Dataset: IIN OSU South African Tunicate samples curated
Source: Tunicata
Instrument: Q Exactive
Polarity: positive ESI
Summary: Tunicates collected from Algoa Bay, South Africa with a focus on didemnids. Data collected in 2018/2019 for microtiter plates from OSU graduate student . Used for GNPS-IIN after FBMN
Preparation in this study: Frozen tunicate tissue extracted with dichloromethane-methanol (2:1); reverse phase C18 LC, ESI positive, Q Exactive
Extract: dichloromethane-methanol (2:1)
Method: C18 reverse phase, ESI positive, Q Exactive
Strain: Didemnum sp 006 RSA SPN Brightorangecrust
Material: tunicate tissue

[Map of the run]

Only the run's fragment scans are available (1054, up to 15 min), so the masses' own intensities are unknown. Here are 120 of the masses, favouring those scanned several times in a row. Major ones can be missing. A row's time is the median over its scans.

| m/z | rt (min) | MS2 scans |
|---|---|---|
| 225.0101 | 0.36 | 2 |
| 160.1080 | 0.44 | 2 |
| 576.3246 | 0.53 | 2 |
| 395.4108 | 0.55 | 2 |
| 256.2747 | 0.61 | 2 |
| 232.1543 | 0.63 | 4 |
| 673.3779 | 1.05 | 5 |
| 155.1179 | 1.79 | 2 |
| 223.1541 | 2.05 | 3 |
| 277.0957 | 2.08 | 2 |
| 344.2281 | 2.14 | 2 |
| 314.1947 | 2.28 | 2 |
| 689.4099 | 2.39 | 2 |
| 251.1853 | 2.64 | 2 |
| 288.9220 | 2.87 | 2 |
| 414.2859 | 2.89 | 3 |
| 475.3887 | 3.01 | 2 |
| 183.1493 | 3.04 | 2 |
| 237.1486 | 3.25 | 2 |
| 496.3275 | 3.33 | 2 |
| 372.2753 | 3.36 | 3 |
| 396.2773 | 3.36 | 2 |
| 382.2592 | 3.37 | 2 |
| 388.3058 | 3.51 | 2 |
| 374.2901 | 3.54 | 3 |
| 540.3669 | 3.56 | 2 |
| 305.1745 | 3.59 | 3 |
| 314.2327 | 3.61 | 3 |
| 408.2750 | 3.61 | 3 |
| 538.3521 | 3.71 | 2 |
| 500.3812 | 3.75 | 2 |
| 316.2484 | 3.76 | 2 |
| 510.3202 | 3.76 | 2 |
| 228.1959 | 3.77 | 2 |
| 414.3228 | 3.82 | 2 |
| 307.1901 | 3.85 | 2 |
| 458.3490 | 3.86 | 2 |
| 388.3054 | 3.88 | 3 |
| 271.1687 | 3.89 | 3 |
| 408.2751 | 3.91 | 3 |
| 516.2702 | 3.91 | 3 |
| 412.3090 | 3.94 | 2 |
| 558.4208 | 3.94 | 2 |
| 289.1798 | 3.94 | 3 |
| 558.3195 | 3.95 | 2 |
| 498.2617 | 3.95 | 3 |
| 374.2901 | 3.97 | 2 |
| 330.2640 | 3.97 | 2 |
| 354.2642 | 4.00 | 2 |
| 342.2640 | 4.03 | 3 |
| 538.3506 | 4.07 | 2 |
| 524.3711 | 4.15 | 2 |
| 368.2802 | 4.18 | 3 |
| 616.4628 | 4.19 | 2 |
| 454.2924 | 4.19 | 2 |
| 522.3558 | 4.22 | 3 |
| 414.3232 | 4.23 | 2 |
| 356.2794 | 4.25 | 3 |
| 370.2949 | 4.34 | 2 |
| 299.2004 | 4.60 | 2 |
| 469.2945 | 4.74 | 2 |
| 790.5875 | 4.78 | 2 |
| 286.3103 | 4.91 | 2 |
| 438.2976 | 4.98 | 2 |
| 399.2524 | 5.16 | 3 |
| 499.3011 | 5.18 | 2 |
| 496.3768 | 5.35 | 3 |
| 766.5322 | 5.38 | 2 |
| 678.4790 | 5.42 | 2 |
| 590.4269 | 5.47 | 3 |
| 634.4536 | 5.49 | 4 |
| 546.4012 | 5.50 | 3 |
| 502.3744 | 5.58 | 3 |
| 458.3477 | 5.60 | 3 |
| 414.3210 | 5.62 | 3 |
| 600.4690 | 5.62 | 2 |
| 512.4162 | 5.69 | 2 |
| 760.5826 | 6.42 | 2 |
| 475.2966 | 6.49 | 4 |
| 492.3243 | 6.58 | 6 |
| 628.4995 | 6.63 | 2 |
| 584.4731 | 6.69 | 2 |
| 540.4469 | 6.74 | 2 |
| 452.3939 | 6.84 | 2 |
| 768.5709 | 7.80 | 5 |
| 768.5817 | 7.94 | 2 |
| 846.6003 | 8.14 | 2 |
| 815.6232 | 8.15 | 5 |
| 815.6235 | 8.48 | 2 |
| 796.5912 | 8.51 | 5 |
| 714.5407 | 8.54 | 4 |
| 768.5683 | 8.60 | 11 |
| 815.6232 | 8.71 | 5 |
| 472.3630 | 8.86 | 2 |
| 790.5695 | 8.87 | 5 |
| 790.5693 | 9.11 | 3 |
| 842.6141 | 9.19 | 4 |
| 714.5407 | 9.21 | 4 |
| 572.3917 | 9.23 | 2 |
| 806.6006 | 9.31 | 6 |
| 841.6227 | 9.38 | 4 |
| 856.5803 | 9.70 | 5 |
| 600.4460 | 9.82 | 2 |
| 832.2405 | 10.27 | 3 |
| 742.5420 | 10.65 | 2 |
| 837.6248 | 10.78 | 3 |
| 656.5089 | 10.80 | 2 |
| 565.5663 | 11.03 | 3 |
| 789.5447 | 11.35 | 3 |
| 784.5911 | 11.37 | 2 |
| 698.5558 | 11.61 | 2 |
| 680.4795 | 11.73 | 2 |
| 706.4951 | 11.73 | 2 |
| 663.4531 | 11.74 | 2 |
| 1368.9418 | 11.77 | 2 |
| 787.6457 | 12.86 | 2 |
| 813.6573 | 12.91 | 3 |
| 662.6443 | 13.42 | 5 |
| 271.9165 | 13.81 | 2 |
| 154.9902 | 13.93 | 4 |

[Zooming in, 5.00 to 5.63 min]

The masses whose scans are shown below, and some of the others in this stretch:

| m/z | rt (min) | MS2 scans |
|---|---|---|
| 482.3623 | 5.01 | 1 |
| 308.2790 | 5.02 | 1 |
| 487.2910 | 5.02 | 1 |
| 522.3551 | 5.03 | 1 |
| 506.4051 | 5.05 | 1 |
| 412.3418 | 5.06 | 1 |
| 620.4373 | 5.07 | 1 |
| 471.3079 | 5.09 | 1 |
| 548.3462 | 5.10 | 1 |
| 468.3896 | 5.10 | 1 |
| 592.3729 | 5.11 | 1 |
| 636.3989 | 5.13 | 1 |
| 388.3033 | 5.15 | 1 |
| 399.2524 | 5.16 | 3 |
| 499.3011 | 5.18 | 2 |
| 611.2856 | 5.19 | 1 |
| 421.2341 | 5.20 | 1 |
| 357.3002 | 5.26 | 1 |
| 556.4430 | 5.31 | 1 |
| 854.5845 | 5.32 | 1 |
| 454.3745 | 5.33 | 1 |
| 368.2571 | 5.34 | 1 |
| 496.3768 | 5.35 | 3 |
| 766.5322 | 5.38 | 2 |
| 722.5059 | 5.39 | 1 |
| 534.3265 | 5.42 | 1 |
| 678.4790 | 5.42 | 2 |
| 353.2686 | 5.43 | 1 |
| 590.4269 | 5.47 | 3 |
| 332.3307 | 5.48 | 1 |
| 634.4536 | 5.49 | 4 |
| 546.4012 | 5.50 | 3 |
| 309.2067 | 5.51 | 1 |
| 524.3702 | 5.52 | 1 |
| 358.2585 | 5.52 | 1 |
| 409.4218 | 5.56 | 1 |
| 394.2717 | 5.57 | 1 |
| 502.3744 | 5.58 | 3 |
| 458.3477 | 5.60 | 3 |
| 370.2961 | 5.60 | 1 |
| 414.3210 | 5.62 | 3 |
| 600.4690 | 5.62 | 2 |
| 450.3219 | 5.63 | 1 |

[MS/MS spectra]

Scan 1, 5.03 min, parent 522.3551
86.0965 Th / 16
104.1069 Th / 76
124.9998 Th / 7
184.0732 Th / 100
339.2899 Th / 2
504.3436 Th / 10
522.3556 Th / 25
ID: LPC 18:1, C26H52NO7P, [M+H]+; lysophosphatidylcholine by its class-specific fragments.
Assigned peaks: 522.3556 C26H53NO7P+ precursor | 504.3436 C26H51NO6P+ (H2O lost) | 184.0732 C5H15NO4P+ | 124.9998 C2H6O4P+ | 104.1069 C5H14NO+ | 86.0965 C5H12N+

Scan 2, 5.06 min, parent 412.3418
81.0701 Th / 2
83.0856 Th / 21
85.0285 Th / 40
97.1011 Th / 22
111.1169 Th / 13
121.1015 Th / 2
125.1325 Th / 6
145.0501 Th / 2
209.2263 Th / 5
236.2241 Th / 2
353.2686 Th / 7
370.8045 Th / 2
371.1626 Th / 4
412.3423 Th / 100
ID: Composition C24H46NO4+; not identified further. Confidence 1.00. Class: Fatty Acyls.
Assigned peaks: 412.3423 C24H46NO4+ precursor | 353.2686 C21H37O4+ (C3H9N lost) | 209.2263 C15H29+ | 145.0501 C6H9O4+ | 125.1325 C9H17+ | 121.1015 C9H13+ | 111.1169 C8H15+ | 97.1011 C7H13+ | 85.0285 C4H5O2+ | 83.0856 C6H11+ | 81.0701 C6H9+

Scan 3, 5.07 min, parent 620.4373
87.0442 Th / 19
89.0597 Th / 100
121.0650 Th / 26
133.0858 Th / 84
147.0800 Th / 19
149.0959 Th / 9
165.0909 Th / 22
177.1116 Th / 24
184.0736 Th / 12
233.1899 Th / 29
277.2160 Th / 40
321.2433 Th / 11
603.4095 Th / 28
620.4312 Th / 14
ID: Tentatively Igepal CA, CC(C)(C)CC(C)(C)c1ccc(OCCOCCOCCOCCOCCOCCOCCOCCOCCO)cc1 (C32H58O10, [M+NH4]+). Confidence 0.55. Class: Benzene and substituted derivatives.
Assigned peaks: 620.4312 C32H62NO10+ precursor | 603.4095 C32H59O10+ (NH3 lost) | 321.2433 C20H33O3+ | 277.2160 C18H29O2+ | 233.1899 C16H25O+ | 177.1116 C8H17O4+ | 165.0909 C10H13O2+ | 149.0959 C10H13O+ | 147.0800 C10H11O+ | 133.0858 C6H13O3+ | 121.0650 C8H9O+ | 89.0597 C4H9O2+ | 87.0442 C4H7O2+
Structure candidates for C32H58O10 [M+NH4]+, most likely first: Igepal CA, CC(C)(C)CC(C)(C)c1ccc(OCCOCCOCCOCCOCCOCCOCCOCCOCCO)cc1, p=55% | CCCCCCCCc1ccc(OCCOCCOCCOCCOCCOCCOCCOCCOCCO)cc1, p=13% | none of these, p=32%

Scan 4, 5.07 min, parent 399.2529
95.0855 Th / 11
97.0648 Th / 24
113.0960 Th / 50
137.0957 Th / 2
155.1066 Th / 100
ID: Formula only (level 4): ion C25H35O4+; adduct uncertain.
Assigned peaks: 155.1066 C9H15O2+ | 113.0960 C7H13O+ | 97.0648 C6H9O+ | 95.0855 C7H11+

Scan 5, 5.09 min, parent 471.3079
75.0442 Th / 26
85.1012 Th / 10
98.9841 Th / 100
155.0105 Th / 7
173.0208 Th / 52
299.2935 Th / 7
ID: Tentatively the lipid LPG O-16:0 (C22H47O8P, [M+H]+). Confidence 0.68.
Assigned peaks: 299.2935 C19H39O2+ (C3H9O6P lost) | 173.0208 C3H10O6P+ | 155.0105 C3H8O5P+ | 98.9841 H4O4P+ | 85.1012 C6H13+ | 75.0442 C3H7O2+

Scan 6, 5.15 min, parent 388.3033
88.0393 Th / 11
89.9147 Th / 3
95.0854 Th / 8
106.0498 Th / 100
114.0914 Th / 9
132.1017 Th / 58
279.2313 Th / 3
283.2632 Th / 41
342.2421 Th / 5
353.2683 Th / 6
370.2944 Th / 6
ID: Best ion formula, uncertain: C19H43NNaO5+. This ion alone may not settle the call. Confidence 0.54.
Assigned peaks: 370.2944 C19H41NNaO4+ (H2O lost) | 283.2632 C18H35O2+ | 132.1017 C6H14NO2+ | 114.0914 C6H12NO+ | 106.0498 C3H8NO3+ | 95.0854 C7H11+ | 88.0393 C3H6NO2+

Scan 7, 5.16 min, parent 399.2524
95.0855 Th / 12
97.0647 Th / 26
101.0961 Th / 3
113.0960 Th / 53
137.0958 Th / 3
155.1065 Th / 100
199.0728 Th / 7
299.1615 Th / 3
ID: [M+H]+ of C18H39O7P, probably Tri(butoxyethyl)phosphate, CCCCOCCOP(=O)(OCCOCCCC)OCCOCCCC. Confidence 0.75. Class: Organic phosphoric acids and derivatives. A better scan would help confirm this.
Assigned peaks: 199.0728 C6H16O5P+ | 155.1065 C9H15O2+ | 113.0960 C7H13O+ | 97.0647 C6H9O+ | 95.0855 C7H11+
Structure candidates for C18H39O7P [M+H]+, most likely first: Tri(butoxyethyl)phosphate, CCCCOCCOP(=O)(OCCOCCCC)OCCOCCCC, p=75% | none of these, p=25%

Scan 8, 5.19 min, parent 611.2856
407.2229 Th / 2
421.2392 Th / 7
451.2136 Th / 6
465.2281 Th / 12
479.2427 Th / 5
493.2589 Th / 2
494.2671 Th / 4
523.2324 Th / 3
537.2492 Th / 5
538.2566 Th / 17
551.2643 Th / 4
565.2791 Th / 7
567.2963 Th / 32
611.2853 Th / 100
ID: Ion C35H39N4O6+, likely [M+H]+ of C35H38N4O6; structure open. Confidence 0.97. Class: Tetrapyrroles and derivatives.
Assigned peaks: 611.2853 C35H39N4O6+ precursor | 567.2963 C34H39N4O4+ (CO2 lost) | 565.2791 C34H37N4O4+ (CH2O2 lost) | 551.2643 C33H35N4O4+ (C2H4O2 lost) | 538.2566 C34H36NO5+ (CH3N3O lost) | 537.2492 C32H33N4O4+ (C3H6O2 lost) | 523.2324 C31H31N4O4+ (C4H8O2 lost) | 465.2281 C29H29N4O2+ (C6H10O4 lost)
Structure candidates for C35H38N4O6 [M+H]+, most likely first: CCC1=C(C)C2=NC1=CC1=NC(=C(CC(=O)OC)C3=NC(=CC4=NC(=C2)C(CC)=C4C)C(C)C3CCC(=O)O)C(C(=O)O)=C1C (in silico), p=6% | CCC1c2cc3[nH]c4c(c3C)C(=O)C(C(=O)O)c4c3nc(cc4[nH]c(cc(n2)C1C)c(C(C)=O)c4C)C(C)C3CCC(=O)OC, p=6% | none of these, p=88%

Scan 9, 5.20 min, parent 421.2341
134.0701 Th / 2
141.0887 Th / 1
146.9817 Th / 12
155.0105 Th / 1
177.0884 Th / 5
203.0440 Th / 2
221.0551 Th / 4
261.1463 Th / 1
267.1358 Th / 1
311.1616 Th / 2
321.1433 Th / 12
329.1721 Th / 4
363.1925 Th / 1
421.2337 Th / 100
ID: Appears at about the same time as scan 7, and together they fit one molecule, C18H39O7P, as [M+H]+ there and [M+Na]+ here. So this ion is probably C18H39NaO7P+.
Assigned peaks: 421.2337 C18H39NaO7P+ precursor | 329.1721 C13H30O7P+ (C5H9Na lost) | 321.1433 C12H27NaO6P+ (C6H12O lost) | 311.1616 C13H28O6P+ (C5H11NaO lost) | 267.1358 C11H24O5P+ (C7H15NaO2 lost) | 221.0551 C6H15NaO5P+ | 203.0440 C6H13NaO4P+ | 146.9817 C2H5NaO4P+ | 141.0887 C6H14NaO2+

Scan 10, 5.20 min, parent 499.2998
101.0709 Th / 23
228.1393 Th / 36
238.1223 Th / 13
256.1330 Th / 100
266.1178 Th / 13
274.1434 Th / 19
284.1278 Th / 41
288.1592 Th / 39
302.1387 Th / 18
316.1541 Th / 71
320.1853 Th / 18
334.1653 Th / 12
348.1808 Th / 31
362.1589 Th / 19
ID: Low-mass fragments fit 101.0709 C4H9N2O+.

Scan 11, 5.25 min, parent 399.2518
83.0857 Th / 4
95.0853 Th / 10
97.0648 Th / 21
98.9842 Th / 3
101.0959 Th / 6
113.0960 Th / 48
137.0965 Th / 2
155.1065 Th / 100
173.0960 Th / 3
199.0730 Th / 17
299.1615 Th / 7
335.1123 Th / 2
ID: [M+H]+ of C18H39O7P, probably Tri(butoxyethyl)phosphate, CCCCOCCOP(=O)(OCCOCCCC)OCCOCCCC. A better scan would help confirm this. Confidence 0.70.
Assigned peaks: 299.1615 C12H28O6P+ (C6H12O lost) | 199.0730 C6H16O5P+ | 155.1065 C9H15O2+ | 113.0960 C7H13O+ | 101.0959 C6H13O+ | 97.0648 C6H9O+ | 95.0853 C7H11+
Structure candidates for C18H39O7P [M+H]+, most likely first: Tri(butoxyethyl)phosphate, CCCCOCCOP(=O)(OCCOCCCC)OCCOCCCC, p=70% | none of these, p=30%

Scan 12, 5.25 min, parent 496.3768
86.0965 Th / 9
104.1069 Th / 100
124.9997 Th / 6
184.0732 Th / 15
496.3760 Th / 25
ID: Likely the lipid LPC O-17:0 (C25H54NO6P, [M+H]+). Confidence 0.80.
Assigned peaks: 496.3760 C25H55NO6P+ precursor | 184.0732 C5H15NO4P+ | 124.9997 C2H6O4P+ | 104.1069 C5H14NO+ | 86.0965 C5H12N+

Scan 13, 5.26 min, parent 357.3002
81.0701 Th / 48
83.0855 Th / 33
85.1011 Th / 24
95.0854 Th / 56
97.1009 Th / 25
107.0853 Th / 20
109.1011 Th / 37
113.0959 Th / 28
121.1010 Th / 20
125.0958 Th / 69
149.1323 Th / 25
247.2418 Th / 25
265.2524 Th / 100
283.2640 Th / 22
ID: Ion C21H41O4+, likely [M+H]+ of C21H40O4; structure open. Confidence 0.88. Class: Glycerolipids.
Assigned peaks: 283.2640 C18H35O2+ (C3H6O2 lost) | 265.2524 C18H33O+ (C3H8O3 lost) | 247.2418 C18H31+ | 149.1323 C11H17+ | 125.0958 C8H13O+ | 121.1010 C9H13+ | 113.0959 C7H13O+ | 109.1011 C8H13+ | 107.0853 C8H11+ | 97.1009 C7H13+ | 95.0854 C7H11+ | 85.1011 C6H13+ | 83.0855 C6H11+ | 81.0701 C6H9+

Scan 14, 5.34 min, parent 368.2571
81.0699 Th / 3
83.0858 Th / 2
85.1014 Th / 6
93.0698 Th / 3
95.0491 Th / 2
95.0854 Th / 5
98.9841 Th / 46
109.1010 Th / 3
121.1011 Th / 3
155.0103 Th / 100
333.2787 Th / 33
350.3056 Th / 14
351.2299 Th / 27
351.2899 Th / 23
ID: Neutral losses: NH3 to 351.2299. Low-mass fragments fit 95.0854 C7H11+, 85.1014 C6H13+.

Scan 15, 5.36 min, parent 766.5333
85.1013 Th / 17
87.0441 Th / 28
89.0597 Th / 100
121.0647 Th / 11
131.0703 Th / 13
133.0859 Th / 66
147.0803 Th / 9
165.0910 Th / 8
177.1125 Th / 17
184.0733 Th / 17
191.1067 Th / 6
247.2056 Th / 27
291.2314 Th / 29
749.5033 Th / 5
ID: Tentatively CCCCCCCCCc1ccc(OCCOCCOCCOCCOCCOCCOCCOCCOCCOCCOCCOCCO)cc1 or a related isomer (C39H72O13, [M+NH4]+). Confidence 0.52.
Assigned peaks: 749.5033 C39H73O13+ (NH3 lost) | 291.2314 C19H31O2+ | 247.2056 C17H27O+ | 191.1067 C12H15O2+ | 177.1125 C8H17O4+ | 165.0910 C10H13O2+ | 147.0803 C10H11O+ | 133.0859 C6H13O3+ | 131.0703 C6H11O3+ | 121.0647 C8H9O+ | 89.0597 C4H9O2+ | 87.0441 C4H7O2+ | 85.1013 C6H13+
Structure candidates for C39H72O13 [M+NH4]+, most likely first: CCCCCCCCCc1ccc(OCCOCCOCCOCCOCCOCCOCCOCCOCCOCCOCCOCCO)cc1, p=33% | CCCCCCC(C)(C)c1ccc(OCCOCCOCCOCCOCCOCCOCCOCCOCCOCCOCCOCCO)cc1, p=4% | none of these, p=63%

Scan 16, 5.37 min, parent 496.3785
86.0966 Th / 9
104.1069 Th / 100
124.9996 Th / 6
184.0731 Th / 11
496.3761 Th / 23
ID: Likely the lipid LPC O-17:0 (C25H54NO6P, [M+H]+). Confidence 0.80.
Assigned peaks: 496.3761 C25H55NO6P+ precursor | 184.0731 C5H15NO4P+ | 124.9996 C2H6O4P+ | 104.1069 C5H14NO+ | 86.0966 C5H12N+

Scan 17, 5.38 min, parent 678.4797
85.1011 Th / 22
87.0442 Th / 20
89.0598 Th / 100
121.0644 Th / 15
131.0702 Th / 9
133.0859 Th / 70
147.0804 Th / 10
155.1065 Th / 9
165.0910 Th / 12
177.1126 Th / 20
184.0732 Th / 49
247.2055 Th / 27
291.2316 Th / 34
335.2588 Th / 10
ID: Low-mass fragments fit 133.0859 C6H13O3+, 89.0598 C4H9O2+, 87.0442 C4H7O2+, 85.1011 C6H13+. Commonly read as 133.0859 (polyethylene glycol unit), 89.0598 (polyethylene glycol unit), though other structures fit.

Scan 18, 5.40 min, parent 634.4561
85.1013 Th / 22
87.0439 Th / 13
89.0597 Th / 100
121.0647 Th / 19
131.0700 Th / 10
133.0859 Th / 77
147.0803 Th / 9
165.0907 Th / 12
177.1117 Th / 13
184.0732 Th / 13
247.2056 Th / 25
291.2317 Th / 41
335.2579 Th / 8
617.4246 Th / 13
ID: [M+NH4]+ of Nonoxynol-9 (C33H60O10); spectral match. CCCCCCCCCc1ccc(OCCOCCOCCOCCOCCOCCOCCOCCOCCO)cc1. Belongs to Benzenoids / Phenol ethers.
Assigned peaks: 617.4246 C33H61O10+ (NH3 lost) | 335.2579 C21H35O3+ | 291.2317 C19H31O2+ | 247.2056 C17H27O+ | 177.1117 C8H17O4+ | 165.0907 C10H13O2+ | 147.0803 C10H11O+ | 133.0859 C6H13O3+ | 131.0700 C6H11O3+ | 121.0647 C8H9O+ | 89.0597 C4H9O2+ | 87.0439 C4H7O2+ | 85.1013 C6H13+

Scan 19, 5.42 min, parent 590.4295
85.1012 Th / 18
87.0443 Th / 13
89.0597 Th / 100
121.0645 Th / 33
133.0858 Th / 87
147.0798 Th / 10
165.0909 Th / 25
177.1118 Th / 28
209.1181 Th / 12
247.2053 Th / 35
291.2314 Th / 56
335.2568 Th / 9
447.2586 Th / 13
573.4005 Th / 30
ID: Tentatively CCCCCCCCCc1ccc(OCCOCCOCCOCCOCCOCCOCCOCCO)cc1 or a related isomer (C31H56O9, [M+NH4]+). Confidence 0.52. Class: Phenol ethers.
Assigned peaks: 573.4005 C31H57O9+ (NH3 lost) | 447.2586 C22H39O9+ (C9H21N lost) | 291.2314 C19H31O2+ | 247.2053 C17H27O+ | 209.1181 C12H17O3+ | 165.0909 C10H13O2+ | 147.0798 C10H11O+ | 121.0645 C8H9O+ | 87.0443 C4H7O2+ | 85.1012 C6H13+
Structure candidates for C31H56O9 [M+NH4]+, most likely first: CCCCCCCCCc1ccc(OCCOCCOCCOCCOCCOCCOCCOCCO)cc1, p=30% | CCCCCCC(C)(C)c1ccc(OCCOCCOCCOCCOCCOCCOCCOCCO)cc1, p=20% | none of these, p=50%

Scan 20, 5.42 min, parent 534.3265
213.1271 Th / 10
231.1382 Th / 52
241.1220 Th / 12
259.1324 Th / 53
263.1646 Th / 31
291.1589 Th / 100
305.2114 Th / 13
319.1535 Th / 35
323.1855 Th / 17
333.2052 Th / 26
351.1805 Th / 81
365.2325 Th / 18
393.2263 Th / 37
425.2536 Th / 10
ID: No annotation.

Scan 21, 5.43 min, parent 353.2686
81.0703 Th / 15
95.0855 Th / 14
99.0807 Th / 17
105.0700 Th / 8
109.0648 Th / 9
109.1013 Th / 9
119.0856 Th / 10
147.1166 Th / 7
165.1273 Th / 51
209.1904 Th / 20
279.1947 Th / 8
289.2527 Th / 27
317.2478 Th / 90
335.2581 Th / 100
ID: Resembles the [M+H]+ spectrum of FA 18:2;O (m/z 297.2424); the precursor differs by +C3H4O. Ion C21H37O4+, neutral C21H36O4. The scaffold is a hypothesis.
Assigned peaks: 335.2581 C21H35O3+ (H2O lost) | 317.2478 C21H33O2+ (2 H2O lost) | 289.2527 C20H33O+ (CH2O2 + H2O lost) | 279.1947 C17H27O3+ (C4H10O lost) | 165.1273 C11H17O+ (C10H20O3 lost) | 147.1166 C11H15+ | 119.0856 C9H11+ | 109.1013 C8H13+ | 105.0700 C8H9+ | 99.0807 C6H11O+ | 95.0855 C7H11+ | 81.0703 C6H9+

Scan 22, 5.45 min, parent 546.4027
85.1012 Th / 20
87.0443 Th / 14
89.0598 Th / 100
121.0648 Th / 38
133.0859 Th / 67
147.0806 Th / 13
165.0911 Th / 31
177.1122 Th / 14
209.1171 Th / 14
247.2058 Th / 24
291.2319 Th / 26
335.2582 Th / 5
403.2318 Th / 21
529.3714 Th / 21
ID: Tentatively CCCCCCCCCc1ccc(OCCOCCOCCOCCOCCOCCOCCO)cc1 or a related isomer (C29H52O8, [M+NH4]+). Confidence 0.52.
Assigned peaks: 529.3714 C29H53O8+ (NH3 lost) | 403.2318 C20H35O8+ (C9H21N lost) | 291.2319 C19H31O2+ | 247.2058 C17H27O+ | 209.1171 C12H17O3+ | 165.0911 C10H13O2+ | 147.0806 C10H11O+ | 121.0648 C8H9O+ | 87.0443 C4H7O2+ | 85.1012 C6H13+
Structure candidates for C29H52O8 [M+NH4]+, most likely first: CCCCCCCCCc1ccc(OCCOCCOCCOCCOCCOCCOCCO)cc1, p=22% | CCCCCCC(C)(C)c1ccc(OCCOCCOCCOCCOCCOCCOCCO)cc1, p=18% | none of these, p=60%

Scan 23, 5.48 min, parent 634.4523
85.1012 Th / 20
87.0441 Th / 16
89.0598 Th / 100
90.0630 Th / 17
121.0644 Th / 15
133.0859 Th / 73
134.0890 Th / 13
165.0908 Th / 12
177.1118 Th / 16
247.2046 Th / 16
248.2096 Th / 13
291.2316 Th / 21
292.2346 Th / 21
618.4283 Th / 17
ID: Level 3: C33H60O10 | [M+NH4]+ | Nonoxynol-9 or isomer | CCCCCCCCCc1ccc(OCCOCCOCCOCCOCCOCCOCCOCCOCCO)cc1.
Assigned peaks: 291.2316 C19H31O2+ | 247.2046 C17H27O+ | 177.1118 C8H17O4+ | 165.0908 C10H13O2+ | 133.0859 C6H13O3+ | 121.0644 C8H9O+ | 89.0598 C4H9O2+ | 87.0441 C4H7O2+ | 85.1012 C6H13+

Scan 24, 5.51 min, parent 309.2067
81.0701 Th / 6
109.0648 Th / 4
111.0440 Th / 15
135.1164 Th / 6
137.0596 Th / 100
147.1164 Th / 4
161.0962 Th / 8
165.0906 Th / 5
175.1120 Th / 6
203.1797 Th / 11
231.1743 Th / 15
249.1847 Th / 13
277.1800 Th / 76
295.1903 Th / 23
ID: Ion C18H29O4+, likely [M+H]+ of C18H28O4; structure open. Confidence 0.79.
Assigned peaks: 295.1903 C17H27O4+ (CH2 lost) | 277.1800 C17H25O3+ (CH4O lost) | 249.1847 C16H25O2+ (C2H4O2 lost) | 231.1743 C16H23O+ (C2H6O3 lost) | 203.1797 C15H23+ (C3H6O4 lost) | 175.1120 C12H15O+ (C6H14O3 lost) | 165.0906 C10H13O2+ (C8H16O2 lost) | 161.0962 C11H13O+ (C7H16O3 lost) | 147.1164 C11H15+ (C7H14O4 lost) | 137.0596 C8H9O2+ (C10H20O2 lost) | 135.1164 C10H15+ (C8H14O4 lost) | 111.0440 C6H7O2+ (C12H22O2 lost) | 109.0648 C7H9O+ | 81.0701 C6H9+

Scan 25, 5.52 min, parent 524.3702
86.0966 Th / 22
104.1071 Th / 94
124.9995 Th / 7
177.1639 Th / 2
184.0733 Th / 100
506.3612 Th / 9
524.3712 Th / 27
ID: Level 3: LPC 18:0 | C26H54NO7P | [M+H]+. The spectrum gives chain length, not branching or attachment site.
Assigned peaks: 524.3712 C26H55NO7P+ precursor | 506.3612 C26H53NO6P+ (H2O lost) | 184.0733 C5H15NO4P+ | 124.9995 C2H6O4P+ | 104.1071 C5H14NO+ | 86.0966 C5H12N+

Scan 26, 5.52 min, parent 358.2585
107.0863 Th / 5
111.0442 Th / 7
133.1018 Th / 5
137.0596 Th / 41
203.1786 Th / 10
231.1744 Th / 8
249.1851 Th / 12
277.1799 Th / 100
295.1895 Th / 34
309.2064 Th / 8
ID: Tentatively COC(=O)CCCCCCCCCCC1(OC)OC(=O)C(C)=C1C or a related isomer (C19H32O5, [M+NH4]+). Confidence 0.61.
Assigned peaks: 309.2064 C18H29O4+ | 295.1895 C17H27O4+ | 277.1799 C17H25O3+ | 249.1851 C16H25O2+ | 231.1744 C16H23O+ | 137.0596 C8H9O2+ | 133.1018 C10H13+ | 111.0442 C6H7O2+ | 107.0863 C8H11+

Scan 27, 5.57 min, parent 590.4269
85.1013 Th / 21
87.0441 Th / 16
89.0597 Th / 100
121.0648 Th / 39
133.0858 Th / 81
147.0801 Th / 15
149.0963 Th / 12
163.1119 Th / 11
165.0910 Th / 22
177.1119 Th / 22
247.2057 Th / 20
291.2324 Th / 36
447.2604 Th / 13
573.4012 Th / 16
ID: Tentatively CCCCCCCCCc1ccc(OCCOCCOCCOCCOCCOCCOCCOCCO)cc1 or a related isomer (C31H56O9, [M+NH4]+). Confidence 0.52. Class: Phenol ethers.
Assigned peaks: 573.4012 C31H57O9+ (NH3 lost) | 447.2604 C22H39O9+ (C9H21N lost) | 291.2324 C19H31O2+ | 247.2057 C17H27O+ | 165.0910 C10H13O2+ | 163.1119 C11H15O+ | 149.0963 C10H13O+ | 147.0801 C10H11O+ | 121.0648 C8H9O+ | 87.0441 C4H7O2+ | 85.1013 C6H13+
Structure candidates for C31H56O9 [M+NH4]+, most likely first: CCCCCCCCCc1ccc(OCCOCCOCCOCCOCCOCCOCCOCCO)cc1, p=30% | CCCCCCC(C)(C)c1ccc(OCCOCCOCCOCCOCCOCCOCCOCCO)cc1, p=20% | none of these, p=50%

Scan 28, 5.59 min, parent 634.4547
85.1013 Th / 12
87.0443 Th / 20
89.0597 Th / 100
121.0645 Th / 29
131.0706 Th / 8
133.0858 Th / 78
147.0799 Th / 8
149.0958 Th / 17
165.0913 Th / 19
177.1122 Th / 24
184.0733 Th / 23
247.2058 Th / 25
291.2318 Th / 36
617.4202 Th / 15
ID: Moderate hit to Nonoxynol-9, CCCCCCCCCc1ccc(OCCOCCOCCOCCOCCOCCOCCOCCOCCO)cc1; C33H60O10 as [M+NH4]+. The formula is firmer than the structure.
Assigned peaks: 291.2318 C19H31O2+ | 247.2058 C17H27O+ | 177.1122 C8H17O4+ | 165.0913 C10H13O2+ | 149.0958 C10H13O+ | 147.0799 C10H11O+ | 133.0858 C6H13O3+ | 131.0706 C6H11O3+ | 121.0645 C8H9O+ | 89.0597 C4H9O2+ | 87.0443 C4H7O2+ | 85.1013 C6H13+

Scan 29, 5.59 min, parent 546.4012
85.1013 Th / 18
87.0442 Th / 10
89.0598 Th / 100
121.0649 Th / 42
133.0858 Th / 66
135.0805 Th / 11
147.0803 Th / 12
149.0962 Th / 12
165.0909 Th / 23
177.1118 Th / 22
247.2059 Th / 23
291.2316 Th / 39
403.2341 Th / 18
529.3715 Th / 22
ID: Tentatively CCCCCCCCCc1ccc(OCCOCCOCCOCCOCCOCCOCCO)cc1 or a related isomer (C29H52O8, [M+NH4]+). Confidence 0.52. Class: Benzene and substituted derivatives.
Assigned peaks: 529.3715 C29H53O8+ (NH3 lost) | 403.2341 C20H35O8+ (C9H21N lost) | 291.2316 C19H31O2+ | 247.2059 C17H27O+ | 165.0909 C10H13O2+ | 149.0962 C10H13O+ | 147.0803 C10H11O+ | 135.0805 C9H11O+ | 121.0649 C8H9O+ | 87.0442 C4H7O2+ | 85.1013 C6H13+
Structure candidates for C29H52O8 [M+NH4]+, most likely first: CCCCCCCCCc1ccc(OCCOCCOCCOCCOCCOCCOCCO)cc1, p=22% | CCCCCCC(C)(C)c1ccc(OCCOCCOCCOCCOCCOCCOCCO)cc1, p=18% | none of these, p=60%

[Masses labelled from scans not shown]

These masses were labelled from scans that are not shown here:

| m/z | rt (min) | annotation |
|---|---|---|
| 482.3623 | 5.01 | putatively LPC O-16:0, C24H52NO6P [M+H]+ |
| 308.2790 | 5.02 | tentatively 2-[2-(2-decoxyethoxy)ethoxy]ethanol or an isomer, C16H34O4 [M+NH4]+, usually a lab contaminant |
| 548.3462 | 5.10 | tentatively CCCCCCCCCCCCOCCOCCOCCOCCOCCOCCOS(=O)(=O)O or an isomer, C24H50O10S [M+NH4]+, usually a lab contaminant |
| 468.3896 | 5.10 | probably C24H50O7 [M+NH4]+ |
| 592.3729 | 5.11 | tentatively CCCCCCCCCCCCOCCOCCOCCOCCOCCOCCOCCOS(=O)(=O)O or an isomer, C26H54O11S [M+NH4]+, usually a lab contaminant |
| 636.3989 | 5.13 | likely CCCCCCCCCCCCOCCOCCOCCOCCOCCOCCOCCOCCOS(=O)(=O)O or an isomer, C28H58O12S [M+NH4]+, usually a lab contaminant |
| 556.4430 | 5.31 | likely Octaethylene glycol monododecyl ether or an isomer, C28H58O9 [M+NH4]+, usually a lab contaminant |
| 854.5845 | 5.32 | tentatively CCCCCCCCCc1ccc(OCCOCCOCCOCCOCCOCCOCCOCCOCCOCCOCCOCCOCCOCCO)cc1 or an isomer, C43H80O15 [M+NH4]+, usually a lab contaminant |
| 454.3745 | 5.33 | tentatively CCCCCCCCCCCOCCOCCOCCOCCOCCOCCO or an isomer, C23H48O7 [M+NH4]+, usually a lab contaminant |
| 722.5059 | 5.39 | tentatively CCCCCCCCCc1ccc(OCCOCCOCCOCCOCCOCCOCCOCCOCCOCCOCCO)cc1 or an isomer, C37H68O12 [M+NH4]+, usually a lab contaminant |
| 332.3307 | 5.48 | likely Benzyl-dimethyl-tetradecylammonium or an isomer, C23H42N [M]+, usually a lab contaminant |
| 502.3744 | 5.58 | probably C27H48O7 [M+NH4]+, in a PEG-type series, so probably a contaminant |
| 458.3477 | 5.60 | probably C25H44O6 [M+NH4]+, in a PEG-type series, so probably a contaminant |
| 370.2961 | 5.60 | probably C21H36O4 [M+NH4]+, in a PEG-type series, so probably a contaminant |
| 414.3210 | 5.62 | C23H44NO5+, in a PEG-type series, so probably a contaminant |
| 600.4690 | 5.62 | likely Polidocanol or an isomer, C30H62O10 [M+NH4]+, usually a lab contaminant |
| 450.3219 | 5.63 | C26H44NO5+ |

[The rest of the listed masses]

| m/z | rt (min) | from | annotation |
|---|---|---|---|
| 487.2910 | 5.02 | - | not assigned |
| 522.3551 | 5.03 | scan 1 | LPC 18:1, C26H52NO7P [M+H]+ |
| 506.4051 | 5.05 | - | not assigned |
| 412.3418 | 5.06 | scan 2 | C24H46NO4+ |
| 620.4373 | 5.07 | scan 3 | tentatively Igepal CA, C32H58O10 [M+NH4]+, usually a lab contaminant |
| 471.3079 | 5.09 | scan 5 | tentatively LPG O-16:0, C22H47O8P [M+H]+ |
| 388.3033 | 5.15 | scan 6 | tentatively C19H43NNaO5+ |
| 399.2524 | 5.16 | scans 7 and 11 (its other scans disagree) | likely Tri(butoxyethyl)phosphate, C18H39O7P [M+H]+, usually a lab contaminant |
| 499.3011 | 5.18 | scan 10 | not assigned |
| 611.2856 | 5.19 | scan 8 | probably C35H38N4O6 [M+H]+ |
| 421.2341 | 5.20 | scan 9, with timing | probably [M+Na]+ of the molecule that gives 399.2524 (likely Tri(butoxyethyl)phosphate), usually a lab contaminant |
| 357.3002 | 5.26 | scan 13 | probably C21H40O4 [M+H]+ |
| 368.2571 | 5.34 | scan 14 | not assigned |
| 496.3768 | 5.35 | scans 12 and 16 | likely LPC O-17:0, C25H54NO6P [M+H]+ |
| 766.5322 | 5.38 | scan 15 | tentatively CCCCCCCCCc1ccc(OCCOCCOCCOCCOCCOCCOCCOCCOCCOCCOCCOCCO)cc1 or an isomer, C39H72O13 [M+NH4]+, usually a lab contaminant |
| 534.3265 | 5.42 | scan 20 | not assigned |
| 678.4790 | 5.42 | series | likely a PEG-type polymer or detergent, in a series with steps of C2H4O |
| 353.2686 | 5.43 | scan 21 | probably C21H36O4 [M+H]+ |
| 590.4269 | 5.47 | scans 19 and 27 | tentatively CCCCCCCCCc1ccc(OCCOCCOCCOCCOCCOCCOCCOCCO)cc1 or an isomer, C31H56O9 [M+NH4]+, usually a lab contaminant |
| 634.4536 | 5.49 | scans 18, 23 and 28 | putatively Nonoxynol-9, C33H60O10 [M+NH4]+, usually a lab contaminant |
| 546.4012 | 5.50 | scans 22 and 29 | tentatively CCCCCCCCCc1ccc(OCCOCCOCCOCCOCCOCCOCCO)cc1 or an isomer, C29H52O8 [M+NH4]+, usually a lab contaminant |
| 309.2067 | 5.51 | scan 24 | probably C18H28O4 [M+H]+ |
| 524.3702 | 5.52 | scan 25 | LPC 18:0, C26H54NO7P [M+H]+ |
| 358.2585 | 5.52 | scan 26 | tentatively COC(=O)CCCCCCCCCCC1(OC)OC(=O)C(C)=C1C or an isomer, C19H32O5 [M+NH4]+ |
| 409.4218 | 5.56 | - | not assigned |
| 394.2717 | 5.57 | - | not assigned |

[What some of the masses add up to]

- At 5.16 min, 2 masses probably come from one molecule, likely Tri(butoxyethyl)phosphate (C18H39O7P), usually a lab contaminant: 399.2524 [M+H]+ and 421.2341 [M+Na]+.